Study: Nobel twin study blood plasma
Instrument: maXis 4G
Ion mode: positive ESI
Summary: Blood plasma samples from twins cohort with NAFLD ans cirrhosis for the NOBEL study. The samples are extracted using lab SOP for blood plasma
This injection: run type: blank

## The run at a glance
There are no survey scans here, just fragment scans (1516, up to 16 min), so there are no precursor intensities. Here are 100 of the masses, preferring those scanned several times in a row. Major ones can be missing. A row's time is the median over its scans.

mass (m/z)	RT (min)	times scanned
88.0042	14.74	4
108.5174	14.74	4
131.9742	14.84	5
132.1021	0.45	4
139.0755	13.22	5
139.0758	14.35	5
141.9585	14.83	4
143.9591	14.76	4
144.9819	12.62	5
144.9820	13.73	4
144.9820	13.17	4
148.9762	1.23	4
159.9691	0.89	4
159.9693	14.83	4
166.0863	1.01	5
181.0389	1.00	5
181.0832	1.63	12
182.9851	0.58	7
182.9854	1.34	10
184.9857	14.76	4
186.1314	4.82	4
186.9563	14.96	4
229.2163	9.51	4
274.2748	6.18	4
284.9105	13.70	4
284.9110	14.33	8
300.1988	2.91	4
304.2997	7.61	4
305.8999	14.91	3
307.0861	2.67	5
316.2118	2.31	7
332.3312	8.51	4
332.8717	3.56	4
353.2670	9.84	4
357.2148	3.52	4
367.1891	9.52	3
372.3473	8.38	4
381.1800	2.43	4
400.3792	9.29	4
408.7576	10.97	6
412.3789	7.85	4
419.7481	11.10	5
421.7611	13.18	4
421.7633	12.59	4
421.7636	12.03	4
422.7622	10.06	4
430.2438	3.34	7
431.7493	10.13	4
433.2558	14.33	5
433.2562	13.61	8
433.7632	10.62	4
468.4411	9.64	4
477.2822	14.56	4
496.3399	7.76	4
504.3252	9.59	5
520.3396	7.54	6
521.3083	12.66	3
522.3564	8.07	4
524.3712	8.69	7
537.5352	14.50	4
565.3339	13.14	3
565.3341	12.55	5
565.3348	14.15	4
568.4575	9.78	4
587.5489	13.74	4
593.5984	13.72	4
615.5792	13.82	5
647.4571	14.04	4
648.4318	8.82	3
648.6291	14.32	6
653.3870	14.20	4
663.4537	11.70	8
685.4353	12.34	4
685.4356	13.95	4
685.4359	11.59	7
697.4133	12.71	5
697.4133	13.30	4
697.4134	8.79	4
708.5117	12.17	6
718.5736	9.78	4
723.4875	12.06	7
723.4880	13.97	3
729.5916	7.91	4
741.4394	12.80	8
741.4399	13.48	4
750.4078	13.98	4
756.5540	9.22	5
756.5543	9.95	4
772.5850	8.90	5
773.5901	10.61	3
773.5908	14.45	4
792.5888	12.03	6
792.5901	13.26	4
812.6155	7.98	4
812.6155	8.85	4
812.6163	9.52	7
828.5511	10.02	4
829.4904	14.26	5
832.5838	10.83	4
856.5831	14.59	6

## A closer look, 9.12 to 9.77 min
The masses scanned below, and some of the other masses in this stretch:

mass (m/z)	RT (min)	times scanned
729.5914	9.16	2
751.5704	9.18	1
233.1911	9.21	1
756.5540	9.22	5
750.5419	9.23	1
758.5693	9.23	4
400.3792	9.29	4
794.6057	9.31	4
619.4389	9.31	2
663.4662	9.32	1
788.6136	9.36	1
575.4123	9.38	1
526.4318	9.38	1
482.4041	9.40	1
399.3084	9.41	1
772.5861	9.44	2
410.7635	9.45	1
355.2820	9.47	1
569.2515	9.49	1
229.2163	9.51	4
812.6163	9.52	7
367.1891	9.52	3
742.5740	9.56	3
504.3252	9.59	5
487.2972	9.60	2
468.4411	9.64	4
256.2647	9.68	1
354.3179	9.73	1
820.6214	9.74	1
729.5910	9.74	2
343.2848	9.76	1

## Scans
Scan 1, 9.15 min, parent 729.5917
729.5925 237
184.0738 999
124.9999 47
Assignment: sphingomyelin; SM 36:2;O2; C41H81N2O6P; [M+H]+.
Peak formulas, by exact mass:
- 729.5925 precursor
- 184.0738 C5H15NO4P+
- 124.9999 C2H6O4P+

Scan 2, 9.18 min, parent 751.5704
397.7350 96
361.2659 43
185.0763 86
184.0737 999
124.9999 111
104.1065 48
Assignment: Appears at about the same time as scan 1, and the two masses fit one molecule, C41H81N2O6P, as [M+H]+ there and [M+Na]+ here. Going by this scan only: A weak lead: SM 38:5;O2, C43H79N2O6P, [M+H]+. A better scan would help confirm this. (p = 0.63).
Peak formulas, by exact mass:
- 184.0737 C5H15NO4P+
- 124.9999 C2H6O4P+
- 104.1065 C5H14NO+

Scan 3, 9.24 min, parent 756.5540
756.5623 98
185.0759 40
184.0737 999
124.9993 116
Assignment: Level 3: PC 34:3 | C42H78NO8P | [M+H]+. Sum composition; the individual chains are not resolved.
Peak formulas, by exact mass:
- 756.5623 precursor
- 184.0737 C5H15NO4P+
- 124.9993 C2H6O4P+

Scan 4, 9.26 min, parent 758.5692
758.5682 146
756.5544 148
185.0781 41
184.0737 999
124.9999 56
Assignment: [M+H]+ of PC 34:2, C42H80NO8P (rule-based lipid annotation). Only the total of carbons and double bonds is known.
Peak formulas, by exact mass:
- 758.5682 precursor
- 184.0737 C5H15NO4P+
- 124.9999 C2H6O4P+

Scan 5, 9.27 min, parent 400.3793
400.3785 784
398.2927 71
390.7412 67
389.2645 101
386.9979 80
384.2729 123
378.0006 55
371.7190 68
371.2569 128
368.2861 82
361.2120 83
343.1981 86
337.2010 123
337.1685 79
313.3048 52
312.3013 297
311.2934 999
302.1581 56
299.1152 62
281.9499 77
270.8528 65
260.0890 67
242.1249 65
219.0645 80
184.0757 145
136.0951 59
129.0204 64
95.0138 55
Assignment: Ion formula C24H50NO3+; adduct and structure open. (p = 0.91).
Ranked candidates:
- 0.11 Lauric anhydride, CCCCCCCCCCCC(=O)OC(=O)CCCCCCCCCCC as [M+NH4]+
- 0.04 2-hydroxyethyl-dimethyl-(2-octadecanoyloxyethyl)azanium, CCCCCCCCCCCCCCCCCC(=O)OCC[N+](C)(C)CCO as [M]+
- 0.85 not listed
Peak formulas, by exact mass:
- 400.3785 precursor
- 311.2934 C20H39O2+ (loss of C4H11NO)

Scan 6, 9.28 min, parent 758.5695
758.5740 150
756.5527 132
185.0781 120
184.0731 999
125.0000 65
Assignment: Fragments are those of a phosphatidylcholine. Mass fits PC 34:2, C42H80NO8P, as [M+H]+.
Peak formulas, by exact mass:
- 758.5740 precursor
- 184.0731 C5H15NO4P+
- 125.0000 C2H6O4P+

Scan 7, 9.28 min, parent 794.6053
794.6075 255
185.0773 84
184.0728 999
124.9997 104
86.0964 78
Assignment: [M+H]+ of PC O-38:5, C46H84NO7P (rule-based lipid annotation).
Peak formulas, by exact mass:
- 794.6075 precursor
- 184.0728 C5H15NO4P+
- 124.9997 C2H6O4P+
- 86.0964 C5H12N+

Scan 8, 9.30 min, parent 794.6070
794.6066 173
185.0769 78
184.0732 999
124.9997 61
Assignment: Likely formula C46H84NO7P ([M+H]+, ion C46H85NO7P+). (p = 0.95). Likely class: Glycerophospholipids.
Peak formulas, by exact mass:
- 794.6066 precursor
- 184.0732 C5H15NO4P+
- 124.9997 C2H6O4P+

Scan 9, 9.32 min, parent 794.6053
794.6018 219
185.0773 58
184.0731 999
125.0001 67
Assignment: ether phosphatidylcholine; PC O-38:5; C46H84NO7P; [M+H]+.
Peak formulas, by exact mass:
- 184.0731 C5H15NO4P+
- 125.0001 C2H6O4P+

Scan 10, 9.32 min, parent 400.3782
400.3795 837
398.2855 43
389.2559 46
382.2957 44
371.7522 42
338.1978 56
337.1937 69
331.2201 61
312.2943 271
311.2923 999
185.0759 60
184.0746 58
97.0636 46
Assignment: Best ion formula, uncertain: C24H50NO3+.

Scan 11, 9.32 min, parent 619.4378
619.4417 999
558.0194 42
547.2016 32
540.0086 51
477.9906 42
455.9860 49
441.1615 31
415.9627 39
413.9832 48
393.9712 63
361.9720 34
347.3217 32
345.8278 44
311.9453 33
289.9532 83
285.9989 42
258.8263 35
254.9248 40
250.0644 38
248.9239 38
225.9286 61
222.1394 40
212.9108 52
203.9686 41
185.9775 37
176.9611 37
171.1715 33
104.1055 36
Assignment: Best ion formula, uncertain: C31H64NaO10+. This ion alone may not settle the call.

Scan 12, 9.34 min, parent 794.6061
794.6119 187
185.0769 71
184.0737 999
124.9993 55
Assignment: Lipid: PC O-38:5 (C46H84NO7P, [M+H]+).
Peak formulas, by exact mass:
- 794.6119 precursor
- 184.0737 C5H15NO4P+
- 124.9993 C2H6O4P+

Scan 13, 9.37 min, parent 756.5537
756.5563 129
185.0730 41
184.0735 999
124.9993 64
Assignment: Likely formula C42H78NO8P ([M+H]+, ion C42H79NO8P+). (p = 0.98).
Peak formulas, by exact mass:
- 756.5563 precursor
- 184.0735 C5H15NO4P+
- 124.9993 C2H6O4P+

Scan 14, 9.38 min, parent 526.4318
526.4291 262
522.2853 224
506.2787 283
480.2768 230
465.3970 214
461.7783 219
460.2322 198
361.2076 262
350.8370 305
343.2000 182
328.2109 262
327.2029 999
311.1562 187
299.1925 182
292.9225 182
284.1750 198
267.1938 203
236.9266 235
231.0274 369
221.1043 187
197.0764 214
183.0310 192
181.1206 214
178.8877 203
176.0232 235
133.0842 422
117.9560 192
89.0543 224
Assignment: Ion formula C27H60NO8+; adduct and structure open. A better scan would help confirm this. Much of the strong signal is not assigned to this ion.

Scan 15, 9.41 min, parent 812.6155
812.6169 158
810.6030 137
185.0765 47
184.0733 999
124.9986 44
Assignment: Level 3: PC 38:3 | C46H86NO8P | [M+H]+.
Peak formulas, by exact mass:
- 812.6169 precursor
- 184.0733 C5H15NO4P+

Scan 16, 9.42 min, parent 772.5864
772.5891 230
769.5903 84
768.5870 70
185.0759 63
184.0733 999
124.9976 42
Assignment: The ion is best explained as C43H83NO8P+.
Peak formulas, by exact mass:
- 772.5891 precursor
- 184.0733 C5H15NO4P+

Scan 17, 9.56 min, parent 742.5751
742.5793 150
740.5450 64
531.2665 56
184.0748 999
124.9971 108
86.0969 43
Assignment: Level 3: PC O-34:3 | C42H80NO7P | [M+H]+.
Peak formulas, by exact mass:
- 742.5793 precursor
- 184.0748 C12H10NO+
- 86.0969 C5H12N+

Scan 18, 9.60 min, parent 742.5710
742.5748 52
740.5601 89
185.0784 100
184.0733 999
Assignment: Level 3: PC O-34:3 | C42H80NO7P | [M+H]+.
Peak formulas, by exact mass:
- 742.5748 precursor
- 184.0733 C5H15NO4P+

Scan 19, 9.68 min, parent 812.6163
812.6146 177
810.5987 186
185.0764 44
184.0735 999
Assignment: PC 38:3, C46H86NO8P, [M+H]+; phosphatidylcholine by its class-specific fragments.
Peak formulas, by exact mass:
- 812.6146 precursor
- 184.0735 C5H15NO4P+

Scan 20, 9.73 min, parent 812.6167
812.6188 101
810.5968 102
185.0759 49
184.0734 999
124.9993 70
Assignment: PC 38:3, C46H86NO8P, [M+H]+; phosphatidylcholine by its class-specific fragments.
Peak formulas, by exact mass:
- 812.6188 precursor
- 184.0734 C5H15NO4P+
- 124.9993 C2H6O4P+

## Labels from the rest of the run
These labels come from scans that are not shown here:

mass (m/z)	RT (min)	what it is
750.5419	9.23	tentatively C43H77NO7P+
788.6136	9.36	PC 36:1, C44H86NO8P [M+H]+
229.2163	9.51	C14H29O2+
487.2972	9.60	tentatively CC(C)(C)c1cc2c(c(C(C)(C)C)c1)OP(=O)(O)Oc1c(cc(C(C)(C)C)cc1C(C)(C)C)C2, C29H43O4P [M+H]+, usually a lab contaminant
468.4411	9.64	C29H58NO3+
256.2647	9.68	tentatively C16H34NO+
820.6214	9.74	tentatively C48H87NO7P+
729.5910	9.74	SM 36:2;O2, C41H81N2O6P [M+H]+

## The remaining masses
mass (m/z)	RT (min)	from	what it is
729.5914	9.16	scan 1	SM 36:2;O2, C41H81N2O6P [M+H]+
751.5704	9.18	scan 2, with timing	tentatively SM 38:5;O2, C43H79N2O6P [M+H]+, though it may just be [M+Na]+ of the molecule that gives 729.5914 (SM 36:2;O2)
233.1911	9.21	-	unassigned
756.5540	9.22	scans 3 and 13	PC 34:3, C42H78NO8P [M+H]+
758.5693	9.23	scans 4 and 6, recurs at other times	PC 34:2, C42H80NO8P [M+H]+ (perhaps background, or a peak's tail)
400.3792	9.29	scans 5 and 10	C24H50NO3+
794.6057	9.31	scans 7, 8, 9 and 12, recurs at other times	PC O-38:5, C46H84NO7P [M+H]+ (perhaps background, or a peak's tail)
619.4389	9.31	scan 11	tentatively C31H64NaO10+
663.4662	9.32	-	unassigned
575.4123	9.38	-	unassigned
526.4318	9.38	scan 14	probably C27H60NO8+ (the spectrum may be mixed)
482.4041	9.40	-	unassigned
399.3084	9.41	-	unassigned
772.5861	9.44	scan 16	C43H83NO8P+
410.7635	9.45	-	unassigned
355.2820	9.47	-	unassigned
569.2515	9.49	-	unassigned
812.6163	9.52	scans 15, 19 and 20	PC 38:3, C46H86NO8P [M+H]+
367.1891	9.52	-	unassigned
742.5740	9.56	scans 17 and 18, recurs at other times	PC O-34:3, C42H80NO7P [M+H]+ (perhaps background, or a peak's tail)
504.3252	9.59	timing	probably [M+NH4]+ of the molecule that gives 487.2972 (C29H43O4P), usually a lab contaminant
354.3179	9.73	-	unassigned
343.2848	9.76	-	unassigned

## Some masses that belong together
- At 9.60 min, 2 masses probably come from one molecule, tentatively CC(C)(C)c1cc2c(c(C(C)(C)C)c1)OP(=O)(O)Oc1c(cc(C(C)(C)C)cc1C(C)(C)C)C2 (C29H43O4P), usually a lab contaminant: 487.2972 [M+H]+ and 504.3252 [M+NH4]+.